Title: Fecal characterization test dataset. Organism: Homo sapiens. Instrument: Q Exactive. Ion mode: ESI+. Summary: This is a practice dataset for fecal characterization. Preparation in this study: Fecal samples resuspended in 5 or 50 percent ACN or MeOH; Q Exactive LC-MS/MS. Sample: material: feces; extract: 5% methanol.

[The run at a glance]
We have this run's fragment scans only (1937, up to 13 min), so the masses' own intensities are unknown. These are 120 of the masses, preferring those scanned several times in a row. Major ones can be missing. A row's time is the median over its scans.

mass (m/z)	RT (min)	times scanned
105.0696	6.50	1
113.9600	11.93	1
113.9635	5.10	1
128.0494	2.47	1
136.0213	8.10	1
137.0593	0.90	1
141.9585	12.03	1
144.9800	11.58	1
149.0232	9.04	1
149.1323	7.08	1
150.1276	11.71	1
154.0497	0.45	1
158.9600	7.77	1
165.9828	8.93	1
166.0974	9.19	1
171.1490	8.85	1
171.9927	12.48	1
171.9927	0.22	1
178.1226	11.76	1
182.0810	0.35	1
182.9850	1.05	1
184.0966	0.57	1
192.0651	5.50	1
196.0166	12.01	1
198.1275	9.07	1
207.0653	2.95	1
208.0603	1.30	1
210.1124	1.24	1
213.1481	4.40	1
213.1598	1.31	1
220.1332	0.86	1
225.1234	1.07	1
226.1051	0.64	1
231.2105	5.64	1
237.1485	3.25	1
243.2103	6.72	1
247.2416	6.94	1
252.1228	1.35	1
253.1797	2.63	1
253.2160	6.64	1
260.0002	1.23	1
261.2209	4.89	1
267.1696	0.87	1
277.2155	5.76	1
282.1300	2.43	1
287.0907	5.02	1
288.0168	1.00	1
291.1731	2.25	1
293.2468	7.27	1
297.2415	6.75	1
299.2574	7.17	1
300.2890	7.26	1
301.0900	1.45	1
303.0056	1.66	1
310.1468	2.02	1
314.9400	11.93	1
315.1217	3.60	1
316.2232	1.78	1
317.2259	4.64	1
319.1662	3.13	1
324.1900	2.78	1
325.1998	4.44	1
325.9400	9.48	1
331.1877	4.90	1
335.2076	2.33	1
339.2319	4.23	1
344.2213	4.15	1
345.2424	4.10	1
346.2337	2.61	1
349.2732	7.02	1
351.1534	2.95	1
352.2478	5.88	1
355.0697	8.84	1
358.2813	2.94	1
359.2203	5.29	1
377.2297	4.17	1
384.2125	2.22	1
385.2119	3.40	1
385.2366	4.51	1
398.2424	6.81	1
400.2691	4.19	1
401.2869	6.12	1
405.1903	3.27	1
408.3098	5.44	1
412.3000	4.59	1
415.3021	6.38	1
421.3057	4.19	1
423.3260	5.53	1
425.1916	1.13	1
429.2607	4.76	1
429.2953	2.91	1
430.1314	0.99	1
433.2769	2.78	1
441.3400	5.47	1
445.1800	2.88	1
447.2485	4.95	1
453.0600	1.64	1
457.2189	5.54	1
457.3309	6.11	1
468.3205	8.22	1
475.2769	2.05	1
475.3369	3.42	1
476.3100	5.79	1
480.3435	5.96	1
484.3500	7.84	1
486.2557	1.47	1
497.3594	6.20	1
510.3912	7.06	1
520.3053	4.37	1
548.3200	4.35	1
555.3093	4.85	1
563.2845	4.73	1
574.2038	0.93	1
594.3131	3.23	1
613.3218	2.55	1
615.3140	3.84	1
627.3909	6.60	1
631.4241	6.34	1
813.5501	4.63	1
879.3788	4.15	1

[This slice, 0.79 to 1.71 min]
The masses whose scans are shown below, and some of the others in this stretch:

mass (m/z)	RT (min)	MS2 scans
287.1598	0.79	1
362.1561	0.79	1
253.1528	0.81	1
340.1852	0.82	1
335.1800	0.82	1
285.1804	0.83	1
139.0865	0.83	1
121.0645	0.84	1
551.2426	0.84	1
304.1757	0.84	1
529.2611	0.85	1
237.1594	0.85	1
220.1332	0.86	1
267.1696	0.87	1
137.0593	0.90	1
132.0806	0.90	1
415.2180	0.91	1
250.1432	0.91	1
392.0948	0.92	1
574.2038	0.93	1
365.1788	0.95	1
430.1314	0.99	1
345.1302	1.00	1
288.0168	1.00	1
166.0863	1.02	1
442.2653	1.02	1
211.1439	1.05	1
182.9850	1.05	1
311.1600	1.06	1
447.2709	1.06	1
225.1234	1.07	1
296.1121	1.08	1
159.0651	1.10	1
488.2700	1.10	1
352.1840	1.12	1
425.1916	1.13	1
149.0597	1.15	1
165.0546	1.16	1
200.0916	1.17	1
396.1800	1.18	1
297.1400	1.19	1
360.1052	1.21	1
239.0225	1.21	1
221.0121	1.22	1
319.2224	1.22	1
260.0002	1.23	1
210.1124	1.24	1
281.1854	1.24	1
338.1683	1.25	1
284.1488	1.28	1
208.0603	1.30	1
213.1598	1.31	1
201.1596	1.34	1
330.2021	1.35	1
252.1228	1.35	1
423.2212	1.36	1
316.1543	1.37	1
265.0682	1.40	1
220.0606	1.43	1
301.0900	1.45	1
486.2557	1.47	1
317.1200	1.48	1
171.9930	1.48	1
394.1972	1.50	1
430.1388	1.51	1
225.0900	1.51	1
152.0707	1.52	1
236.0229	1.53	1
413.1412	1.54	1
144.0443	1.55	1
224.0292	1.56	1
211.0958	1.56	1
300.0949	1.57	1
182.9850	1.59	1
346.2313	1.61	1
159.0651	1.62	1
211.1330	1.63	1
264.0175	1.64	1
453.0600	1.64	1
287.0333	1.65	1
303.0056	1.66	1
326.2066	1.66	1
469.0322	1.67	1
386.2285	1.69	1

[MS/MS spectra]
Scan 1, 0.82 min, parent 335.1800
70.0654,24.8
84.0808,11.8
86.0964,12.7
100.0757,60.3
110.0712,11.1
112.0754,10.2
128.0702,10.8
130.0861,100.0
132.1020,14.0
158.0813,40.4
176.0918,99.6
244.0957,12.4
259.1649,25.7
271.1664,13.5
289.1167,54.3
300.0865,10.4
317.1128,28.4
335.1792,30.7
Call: Likely formula C14H26N2O7 ([M+H]+, ion C14H27N2O7+). Estimated probability 0.94.
Peaks: 70.0654 = C4H8N+; 84.0808 = C5H10N+; 86.0964 = C5H12N+; 100.0757 = C5H10NO+; 112.0754 = C6H10NO+; 128.0702 = C6H10NO2+; 130.0861 = C6H12NO2+; 132.1020 = C6H14NO2+; 158.0813 = C7H12NO3+; 176.0918 = C7H14NO4+; 259.1649 = C12H23N2O4+ (C2H4O3 lost); 289.1167 = C12H19NO7+•; 335.1792 = C14H27N2O7+ precursor

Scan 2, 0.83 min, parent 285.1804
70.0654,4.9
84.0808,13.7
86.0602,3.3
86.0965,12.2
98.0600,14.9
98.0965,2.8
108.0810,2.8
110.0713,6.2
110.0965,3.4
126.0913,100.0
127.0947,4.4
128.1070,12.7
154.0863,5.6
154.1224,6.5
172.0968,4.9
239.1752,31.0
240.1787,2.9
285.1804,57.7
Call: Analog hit: Pro-ile | CCC(C)C(NC(=O)C1CCCN1)C(=O)O | [M+H]+ | delta +56.0262 | +C3H4O. So [M+H]+ of C14H24N2O4. The link is tentative.
Peaks: 70.0654 = C4H8N+; 84.0808 = C5H10N+; 86.0965 = C5H12N+; 126.0913 = C7H12NO+; 128.1070 = C7H14NO+; 172.0968 = C8H14NO3+; 239.1752 = C13H23N2O2+ (CH2O2 lost); 285.1804 = C14H25N2O4+ precursor

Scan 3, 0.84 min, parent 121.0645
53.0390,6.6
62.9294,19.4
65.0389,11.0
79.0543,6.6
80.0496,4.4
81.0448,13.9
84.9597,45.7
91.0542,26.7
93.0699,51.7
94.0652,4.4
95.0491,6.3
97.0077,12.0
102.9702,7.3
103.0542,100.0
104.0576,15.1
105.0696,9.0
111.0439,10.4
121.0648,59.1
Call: Composition C8H9O+; not identified further. Possibly formed in the source. Estimated probability 1.00.
Peaks: 53.0390 = C4H5+ (C4H4O lost); 65.0389 = C5H5+ (C3H4O lost); 79.0543 = C6H7+ (C2H2O lost); 91.0542 = C7H7+ (CH2O lost); 93.0699 = C7H9+ (CO lost); 95.0491 = C6H7O+ (C2H2 lost); 103.0542 = C8H7+ (H2O lost); 121.0648 = C8H9O+ precursor

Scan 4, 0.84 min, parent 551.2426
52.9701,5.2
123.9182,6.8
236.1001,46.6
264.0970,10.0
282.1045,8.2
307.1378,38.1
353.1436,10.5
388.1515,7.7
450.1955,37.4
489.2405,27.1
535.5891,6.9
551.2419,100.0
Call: Likely formula C22H36N6O9 ([M+Na]+, ion C22H36N6NaO9+). This ion alone may not settle the call. Estimated probability 0.90.
Peaks: 236.1001 = C9H15N3NaO3+; 264.0970 = C12H14N3O4+; 282.1045 = C7H16N5O7+; 353.1436 = C13H22N4NaO6+; 450.1955 = C18H29N5NaO7+; 551.2419 = C22H36N6NaO9+ precursor

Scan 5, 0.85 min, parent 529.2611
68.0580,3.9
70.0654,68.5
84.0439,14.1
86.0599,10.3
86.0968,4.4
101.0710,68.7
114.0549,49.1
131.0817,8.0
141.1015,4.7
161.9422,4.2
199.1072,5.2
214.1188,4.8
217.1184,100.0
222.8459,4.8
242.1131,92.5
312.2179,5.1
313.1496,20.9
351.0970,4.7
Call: Appears at about the same time as scan 4, and together they fit one molecule, C22H36N6O9, as [M+Na]+ there and [M+H]+ here. So this ion is probably C22H37N6O9+.
Peaks: 70.0654 = C4H8N+; 84.0439 = C4H6NO+; 86.0599 = C4H8NO+; 86.0968 = C5H12N+; 101.0710 = C4H9N2O+; 114.0549 = C5H8NO2+; 131.0817 = C5H11N2O2+; 141.1015 = C7H13N2O+; 199.1072 = C9H15N2O3+; 214.1188 = C9H16N3O3+; 217.1184 = C9H17N2O4+; 242.1131 = C10H16N3O4+

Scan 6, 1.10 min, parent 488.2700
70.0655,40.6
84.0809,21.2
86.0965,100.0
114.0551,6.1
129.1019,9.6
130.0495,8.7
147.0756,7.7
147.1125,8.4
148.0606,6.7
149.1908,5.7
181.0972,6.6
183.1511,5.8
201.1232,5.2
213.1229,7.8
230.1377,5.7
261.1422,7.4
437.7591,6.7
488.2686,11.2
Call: By mass alone: 148.0606 C5H10NO4+, 147.1125 C6H15N2O2+, 130.0495 C5H8NO3+, 114.0551 C5H8NO2+, 86.0965 C5H12N+, 84.0809 C5H10N+, 70.0655 C4H8N+. Possible markers: 86.0965 (leucine or isoleucine immonium), 84.0809 (lysine or pipecolate immonium), 70.0655 (proline immonium). Formula: undetermined. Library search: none.

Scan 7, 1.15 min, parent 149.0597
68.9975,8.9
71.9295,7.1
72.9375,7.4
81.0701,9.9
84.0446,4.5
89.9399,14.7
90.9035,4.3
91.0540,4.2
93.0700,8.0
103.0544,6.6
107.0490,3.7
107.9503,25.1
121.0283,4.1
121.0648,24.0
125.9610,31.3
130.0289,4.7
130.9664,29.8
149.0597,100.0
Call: Ion formula probably C9H9O2+.

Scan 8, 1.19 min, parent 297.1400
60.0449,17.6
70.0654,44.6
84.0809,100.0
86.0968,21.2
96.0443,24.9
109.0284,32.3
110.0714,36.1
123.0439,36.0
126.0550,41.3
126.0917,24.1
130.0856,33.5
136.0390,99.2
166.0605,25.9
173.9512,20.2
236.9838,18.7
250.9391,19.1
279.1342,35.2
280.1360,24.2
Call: By mass alone: 126.0917 C7H12NO+, 126.0550 C6H8NO2+, 110.0714 C5H8N3+, 96.0443 C5H6NO+, 86.0968 C5H12N+, 84.0809 C5H10N+, 70.0654 C4H8N+, 60.0449 C2H6NO+. Possible markers: 110.0714 (histidine immonium), 86.0968 (leucine or isoleucine immonium), 84.0809 (lysine or pipecolate immonium). Formula: undetermined. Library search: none.

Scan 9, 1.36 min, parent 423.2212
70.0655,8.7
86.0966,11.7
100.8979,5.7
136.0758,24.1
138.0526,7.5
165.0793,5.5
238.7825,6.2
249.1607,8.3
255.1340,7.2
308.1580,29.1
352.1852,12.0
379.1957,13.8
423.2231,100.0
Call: Ion formula probably C18H32N4NaO6+. Estimated probability 0.54.
Peaks: 70.0655 = C4H8N+; 86.0966 = C5H12N+; 136.0758 = C8H10NO+; 138.0526 = C5H9NNaO2+; 165.0793 = C9H11NO2+•; 255.1340 = C12H19N2O4+; 308.1580 = C13H23N3NaO4+; 379.1957 = C16H28N4NaO5+ (C2H4O lost); 423.2231 = C18H32N4NaO6+ precursor
Chance of each structure for C18H32N4O6 [M+Na]+: 14% Ala-Leu-Thr-Pro, CC(C)CC(NC(=O)C(C)N)C(=O)NC(C(=O)N1CCCC1C(=O)O)C(C)O; 86% other

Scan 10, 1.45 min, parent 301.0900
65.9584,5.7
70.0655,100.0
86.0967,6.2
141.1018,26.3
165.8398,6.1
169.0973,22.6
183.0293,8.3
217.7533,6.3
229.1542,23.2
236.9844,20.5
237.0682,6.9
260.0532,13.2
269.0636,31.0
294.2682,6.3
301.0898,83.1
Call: Neutral losses: CH4O to 269.0636. By mass alone: 169.0973 C8H13N2O2+, 86.0967 C5H12N+, 70.0655 C4H8N+. Possible markers: 70.0655 (proline immonium). Formula: undetermined. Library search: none.

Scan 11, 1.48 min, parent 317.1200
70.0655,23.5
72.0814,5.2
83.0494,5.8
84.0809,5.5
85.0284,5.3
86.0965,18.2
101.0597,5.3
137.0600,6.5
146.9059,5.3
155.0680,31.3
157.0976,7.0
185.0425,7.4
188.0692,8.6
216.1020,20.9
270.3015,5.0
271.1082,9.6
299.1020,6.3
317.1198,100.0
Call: Neutral losses: C6H10O5 to 155.0680. By mass alone: 137.0600 C8H9O2+, 101.0597 C5H9O2+, 86.0965 C5H12N+, 85.0284 C4H5O2+, 84.0809 C5H10N+, 83.0494 C5H7O+, 72.0814 C4H10N+, 70.0655 C4H8N+. Possible markers: 86.0965 (leucine or isoleucine immonium), 84.0809 (lysine or pipecolate immonium), 70.0655 (proline immonium). Formula: undetermined. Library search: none.

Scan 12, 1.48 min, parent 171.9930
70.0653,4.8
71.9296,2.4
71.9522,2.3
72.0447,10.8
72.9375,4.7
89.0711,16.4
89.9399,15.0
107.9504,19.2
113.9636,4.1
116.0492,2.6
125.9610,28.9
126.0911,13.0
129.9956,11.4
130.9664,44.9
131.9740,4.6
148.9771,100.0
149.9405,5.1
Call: Reads as inorganic or metal-containing ion. Estimated probability 0.80.

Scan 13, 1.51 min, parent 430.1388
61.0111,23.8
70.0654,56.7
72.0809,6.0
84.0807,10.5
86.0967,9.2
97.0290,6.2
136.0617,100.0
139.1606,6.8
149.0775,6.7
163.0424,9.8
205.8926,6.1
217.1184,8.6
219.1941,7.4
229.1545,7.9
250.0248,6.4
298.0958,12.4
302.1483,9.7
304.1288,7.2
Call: Likely formula C16H23N5O7S ([M+H]+, ion C16H24N5O7S+). This scan alone may not settle the call. Estimated probability 0.80.
Peaks: 61.0111 = C2H5S+; 70.0654 = C4H8N+; 72.0809 = C4H10N+; 84.0807 = C5H10N+; 86.0967 = C5H12N+; 97.0290 = C5H5O2+; 136.0617 = C5H6N5+; 163.0424 = C6H11O3S+; 217.1184 = C9H17N2O4+; 229.1545 = C11H21N2O3+
Chance of each structure for C16H23N5O7S [M+H]+: 14% CSCC1OC(n2cnc3c(NC4OC(CO)C(O)C4O)ncnc32)C(O)C1O (in silico); 86% other

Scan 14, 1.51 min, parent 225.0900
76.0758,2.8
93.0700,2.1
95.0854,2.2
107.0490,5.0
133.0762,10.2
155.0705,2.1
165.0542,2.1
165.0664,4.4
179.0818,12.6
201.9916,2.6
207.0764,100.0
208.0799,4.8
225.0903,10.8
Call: Ion formula probably C15H13O2+. The call may need more than this one scan.

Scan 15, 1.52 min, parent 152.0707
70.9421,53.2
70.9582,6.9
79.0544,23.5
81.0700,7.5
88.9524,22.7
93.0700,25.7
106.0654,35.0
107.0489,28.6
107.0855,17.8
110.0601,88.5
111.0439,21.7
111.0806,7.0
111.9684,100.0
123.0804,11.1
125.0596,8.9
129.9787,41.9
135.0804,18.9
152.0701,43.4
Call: Likely formula C8H9NO2 ([M+H]+, ion C8H10NO2+).

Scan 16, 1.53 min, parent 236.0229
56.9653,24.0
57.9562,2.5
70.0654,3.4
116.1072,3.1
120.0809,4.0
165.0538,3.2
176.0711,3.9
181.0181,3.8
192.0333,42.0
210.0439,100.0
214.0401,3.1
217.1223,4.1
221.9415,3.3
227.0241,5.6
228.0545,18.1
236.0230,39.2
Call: Likely calcium adduct ion: CaC9H10NO4+. Estimated probability 0.58.

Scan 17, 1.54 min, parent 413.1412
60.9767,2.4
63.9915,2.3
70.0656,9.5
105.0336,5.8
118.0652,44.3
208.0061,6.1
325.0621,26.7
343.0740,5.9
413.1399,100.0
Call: By mass alone: 118.0652 C8H8N+, 70.0656 C4H8N+. Possible markers: 70.0656 (proline immonium). Formula: undetermined. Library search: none.

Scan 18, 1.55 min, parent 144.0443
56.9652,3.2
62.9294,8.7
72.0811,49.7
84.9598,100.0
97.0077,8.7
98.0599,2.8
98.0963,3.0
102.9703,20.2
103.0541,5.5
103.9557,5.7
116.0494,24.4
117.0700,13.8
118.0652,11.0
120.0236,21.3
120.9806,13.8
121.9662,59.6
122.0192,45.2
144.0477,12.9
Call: Composition C9H6NO+; not identified further. This ion alone may not settle the call. Much of the strong signal is not assigned to this ion.

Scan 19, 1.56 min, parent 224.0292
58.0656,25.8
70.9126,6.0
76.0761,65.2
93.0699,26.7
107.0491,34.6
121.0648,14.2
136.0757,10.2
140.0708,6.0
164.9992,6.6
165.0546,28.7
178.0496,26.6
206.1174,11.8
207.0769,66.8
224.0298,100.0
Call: Formula: undetermined. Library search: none.

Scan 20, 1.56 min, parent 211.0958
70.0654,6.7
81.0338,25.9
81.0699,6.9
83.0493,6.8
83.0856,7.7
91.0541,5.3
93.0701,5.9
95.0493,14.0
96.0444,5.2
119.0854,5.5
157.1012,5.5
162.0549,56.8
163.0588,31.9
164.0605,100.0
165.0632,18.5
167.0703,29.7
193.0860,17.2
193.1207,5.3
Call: Ion formula probably C11H15O4+. The call may need more than this one scan. Much of the strong signal is not assigned to this ion.

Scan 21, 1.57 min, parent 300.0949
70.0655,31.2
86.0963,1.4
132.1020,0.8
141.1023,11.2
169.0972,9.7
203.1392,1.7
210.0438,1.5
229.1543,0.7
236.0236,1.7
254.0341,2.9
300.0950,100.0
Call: By mass alone: 169.0972 C8H13N2O2+, 141.1023 C7H13N2O+, 70.0655 C4H8N+. Possible markers: 70.0655 (proline immonium). Ranked ion formulas (unconfirmed): C13H15N3NaO4+, score 0.08. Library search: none.

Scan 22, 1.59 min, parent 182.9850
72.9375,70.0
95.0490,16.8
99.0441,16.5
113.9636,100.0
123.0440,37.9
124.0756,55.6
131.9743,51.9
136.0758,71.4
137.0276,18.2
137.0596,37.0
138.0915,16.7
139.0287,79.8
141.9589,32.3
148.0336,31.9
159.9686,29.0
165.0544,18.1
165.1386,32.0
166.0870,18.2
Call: Reads as inorganic or metal-containing ion. This scan alone may not settle the call. Estimated probability 0.78.

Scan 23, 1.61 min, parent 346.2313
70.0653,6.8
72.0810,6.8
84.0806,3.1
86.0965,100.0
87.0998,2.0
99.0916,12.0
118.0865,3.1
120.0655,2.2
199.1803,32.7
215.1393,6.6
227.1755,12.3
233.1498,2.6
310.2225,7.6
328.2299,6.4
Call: [M+H]+ of C16H31N3O5; a weak lead is Leu-Leu-Thr, CC(C)CC(N)C(=O)NC(CC(C)C)C(=O)NC(C(=O)O)C(C)O or something close to it. Estimated probability 0.50.
Peaks: 70.0653 = C4H8N+; 72.0810 = C4H10N+; 86.0965 = C5H12N+; 99.0916 = C5H11N2+; 199.1803 = C11H23N2O+; 215.1393 = C10H19N2O3+; 227.1755 = C12H23N2O2+

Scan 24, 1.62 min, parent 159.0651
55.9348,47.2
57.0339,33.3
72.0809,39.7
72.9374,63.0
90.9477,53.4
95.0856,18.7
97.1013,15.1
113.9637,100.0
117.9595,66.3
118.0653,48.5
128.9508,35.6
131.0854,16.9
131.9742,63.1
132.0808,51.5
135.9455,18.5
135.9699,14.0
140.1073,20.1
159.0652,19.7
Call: Ion formula probably C7H11O4+. The call may need more than this one scan. Much of the strong signal is not assigned to this ion.

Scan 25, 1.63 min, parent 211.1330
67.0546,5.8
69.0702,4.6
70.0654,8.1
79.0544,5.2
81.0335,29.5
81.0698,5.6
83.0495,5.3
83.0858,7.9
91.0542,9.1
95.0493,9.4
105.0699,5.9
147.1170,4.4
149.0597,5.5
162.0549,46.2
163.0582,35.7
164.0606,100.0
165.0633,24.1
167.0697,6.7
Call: Ion formula probably C12H19O3+. Much of the strong signal is not assigned to this ion.

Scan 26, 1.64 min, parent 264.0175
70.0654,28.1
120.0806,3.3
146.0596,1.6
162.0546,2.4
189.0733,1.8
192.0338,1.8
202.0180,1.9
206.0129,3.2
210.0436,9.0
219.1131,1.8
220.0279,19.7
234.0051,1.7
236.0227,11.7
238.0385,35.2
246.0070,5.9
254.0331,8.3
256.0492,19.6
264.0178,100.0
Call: Neutral losses: H2O to 246.0070, CO to 236.0227, CO2 to 220.0279. By mass alone: 70.0654 C4H8N+. Possible markers: 70.0654 (proline immonium). Formula: undetermined. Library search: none.

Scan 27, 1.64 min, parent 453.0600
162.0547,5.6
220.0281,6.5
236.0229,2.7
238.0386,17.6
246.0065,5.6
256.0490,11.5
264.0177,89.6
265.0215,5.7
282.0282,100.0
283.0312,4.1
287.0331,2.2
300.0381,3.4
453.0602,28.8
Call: Ranked ion formulas (unconfirmed): C18H17N2O10S+, score 0.20. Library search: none.

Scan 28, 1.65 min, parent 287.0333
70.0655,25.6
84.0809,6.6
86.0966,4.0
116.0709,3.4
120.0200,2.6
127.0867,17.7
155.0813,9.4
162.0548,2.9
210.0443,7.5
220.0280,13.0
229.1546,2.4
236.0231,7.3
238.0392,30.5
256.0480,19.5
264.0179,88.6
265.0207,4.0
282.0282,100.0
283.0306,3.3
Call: By mass alone: 84.0809 C5H10N+, 70.0655 C4H8N+. Possible markers: 70.0655 (proline immonium). Formula: undetermined. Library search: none.

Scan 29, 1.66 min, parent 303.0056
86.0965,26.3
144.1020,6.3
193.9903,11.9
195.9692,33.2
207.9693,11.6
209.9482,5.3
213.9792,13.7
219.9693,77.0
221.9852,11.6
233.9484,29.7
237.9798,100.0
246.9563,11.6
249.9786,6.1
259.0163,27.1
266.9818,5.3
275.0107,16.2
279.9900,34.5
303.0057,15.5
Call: Reads as inorganic or metal-containing ion. Estimated probability 0.80.

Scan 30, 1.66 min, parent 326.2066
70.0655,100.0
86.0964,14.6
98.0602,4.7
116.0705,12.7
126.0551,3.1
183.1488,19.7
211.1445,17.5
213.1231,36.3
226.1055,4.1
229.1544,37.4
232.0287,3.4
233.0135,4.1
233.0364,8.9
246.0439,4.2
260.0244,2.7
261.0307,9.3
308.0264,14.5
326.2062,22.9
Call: [M+H]+ of C16H27N3O4; a weak lead is Ile-Pro-Pro, CCC(C)C(N)C(=O)N1CCCC1C(=O)N1CCCC1C(=O)O or something close to it. Estimated probability 0.52.
Peaks: 70.0655 = C4H8N+; 86.0964 = C5H12N+; 98.0602 = C5H8NO+; 116.0705 = C5H10NO2+; 183.1488 = C10H19N2O+; 211.1445 = C11H19N2O2+; 213.1231 = C10H17N2O3+; 229.1544 = C11H21N2O3+ (C5H7NO lost); 326.2062 = C16H28N3O4+ precursor
Chance of each structure for C16H27N3O4 [M+H]+: 33% Ile-Pro-Pro, CCC(C)C(N)C(=O)N1CCCC1C(=O)N1CCCC1C(=O)O; 13% Leu-Pro-Pro, CC(C)CC(N)C(=O)N1CCCC1C(=O)N1CCCC1C(=O)O; 54% other

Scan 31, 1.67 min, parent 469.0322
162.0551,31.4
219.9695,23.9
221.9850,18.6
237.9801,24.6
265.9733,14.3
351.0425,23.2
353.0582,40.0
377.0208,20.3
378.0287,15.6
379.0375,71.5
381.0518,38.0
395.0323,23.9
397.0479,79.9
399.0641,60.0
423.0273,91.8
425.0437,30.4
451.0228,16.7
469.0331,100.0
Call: Neutral losses: H2O to 451.0228, CO2 to 425.0437, CH2O2 to 423.0273, C2H2O3 to 395.0323. Formula: undetermined. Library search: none.

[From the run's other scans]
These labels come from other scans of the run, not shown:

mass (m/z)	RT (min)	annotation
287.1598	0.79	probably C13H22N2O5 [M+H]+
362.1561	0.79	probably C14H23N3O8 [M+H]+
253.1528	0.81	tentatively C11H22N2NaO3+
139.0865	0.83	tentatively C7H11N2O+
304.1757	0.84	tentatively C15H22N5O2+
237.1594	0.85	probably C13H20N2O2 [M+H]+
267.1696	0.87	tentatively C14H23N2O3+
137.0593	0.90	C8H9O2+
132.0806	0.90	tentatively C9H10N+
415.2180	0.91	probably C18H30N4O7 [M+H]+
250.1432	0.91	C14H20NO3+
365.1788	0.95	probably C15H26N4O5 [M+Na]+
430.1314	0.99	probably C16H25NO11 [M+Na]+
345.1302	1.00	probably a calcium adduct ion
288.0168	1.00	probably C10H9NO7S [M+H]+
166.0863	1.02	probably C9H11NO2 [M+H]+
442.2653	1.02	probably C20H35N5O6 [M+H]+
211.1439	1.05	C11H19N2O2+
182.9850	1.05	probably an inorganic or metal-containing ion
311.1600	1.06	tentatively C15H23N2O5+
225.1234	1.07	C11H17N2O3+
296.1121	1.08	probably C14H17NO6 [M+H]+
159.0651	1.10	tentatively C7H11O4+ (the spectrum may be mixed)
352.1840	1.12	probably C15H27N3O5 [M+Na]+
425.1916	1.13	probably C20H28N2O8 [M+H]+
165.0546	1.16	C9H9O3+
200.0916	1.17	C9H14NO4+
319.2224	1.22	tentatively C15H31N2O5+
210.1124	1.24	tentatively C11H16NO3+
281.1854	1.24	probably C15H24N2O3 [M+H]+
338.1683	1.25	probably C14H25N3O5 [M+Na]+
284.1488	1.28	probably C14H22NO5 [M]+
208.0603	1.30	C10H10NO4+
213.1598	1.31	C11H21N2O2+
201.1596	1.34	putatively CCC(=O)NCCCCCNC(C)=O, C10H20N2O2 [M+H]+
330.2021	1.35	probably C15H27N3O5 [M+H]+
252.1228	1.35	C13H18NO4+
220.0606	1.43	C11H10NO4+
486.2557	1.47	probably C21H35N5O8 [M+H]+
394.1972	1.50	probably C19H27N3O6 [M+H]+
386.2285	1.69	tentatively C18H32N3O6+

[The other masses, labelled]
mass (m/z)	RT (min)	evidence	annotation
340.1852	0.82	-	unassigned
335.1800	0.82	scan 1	probably C14H26N2O7 [M+H]+
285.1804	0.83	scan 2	probably C14H24N2O4 [M+H]+
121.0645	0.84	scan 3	C8H9O+
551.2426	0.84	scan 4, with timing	probably [M+Na]+ of the molecule that gives 529.2611 (C22H36N6O9)
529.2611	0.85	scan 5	probably C22H36N6O9 [M+H]+
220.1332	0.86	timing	probably [M+H-NH3]+ of the molecule that gives 237.1594 (C13H20N2O2)
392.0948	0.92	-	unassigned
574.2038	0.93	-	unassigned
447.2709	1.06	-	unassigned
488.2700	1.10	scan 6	unassigned
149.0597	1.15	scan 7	tentatively C9H9O2+
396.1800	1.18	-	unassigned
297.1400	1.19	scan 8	unassigned
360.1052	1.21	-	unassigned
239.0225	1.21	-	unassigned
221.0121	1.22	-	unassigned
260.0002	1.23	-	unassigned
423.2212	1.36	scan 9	tentatively C18H32N4NaO6+
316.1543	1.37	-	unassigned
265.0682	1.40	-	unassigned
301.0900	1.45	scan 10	unassigned
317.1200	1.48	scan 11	unassigned
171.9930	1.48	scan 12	probably an inorganic or metal-containing ion
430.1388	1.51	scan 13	probably C16H23N5O7S [M+H]+
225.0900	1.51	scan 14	tentatively C15H13O2+
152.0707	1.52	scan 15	probably C8H9NO2 [M+H]+
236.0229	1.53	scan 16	probably a calcium adduct ion
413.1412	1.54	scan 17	unassigned
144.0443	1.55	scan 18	probably C9H6NO+ (the spectrum may be mixed)
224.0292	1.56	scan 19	unassigned
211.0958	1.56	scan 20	tentatively C11H15O4+ (the spectrum may be mixed)
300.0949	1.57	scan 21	unassigned
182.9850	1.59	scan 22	probably an inorganic or metal-containing ion
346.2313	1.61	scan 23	tentatively Leu-Leu-Thr or an isomer, C16H31N3O5 [M+H]+
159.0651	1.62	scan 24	tentatively C7H11O4+ (the spectrum may be mixed)
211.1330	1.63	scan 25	tentatively C12H19O3+ (the spectrum may be mixed)
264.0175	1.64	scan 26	unassigned
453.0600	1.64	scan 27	unassigned
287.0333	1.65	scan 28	unassigned
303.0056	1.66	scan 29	probably an inorganic or metal-containing ion
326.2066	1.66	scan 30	tentatively Ile-Pro-Pro or an isomer, C16H27N3O4 [M+H]+
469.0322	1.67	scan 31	unassigned

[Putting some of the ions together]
- At 0.85 min, 2 masses probably come from one molecule, C22H36N6O9: 529.2611 [M+H]+ and 551.2426 [M+Na]+.
- At 0.85 min, 2 masses probably come from one molecule, C13H20N2O2: 237.1594 [M+H]+ and 220.1332 [M+H-NH3]+.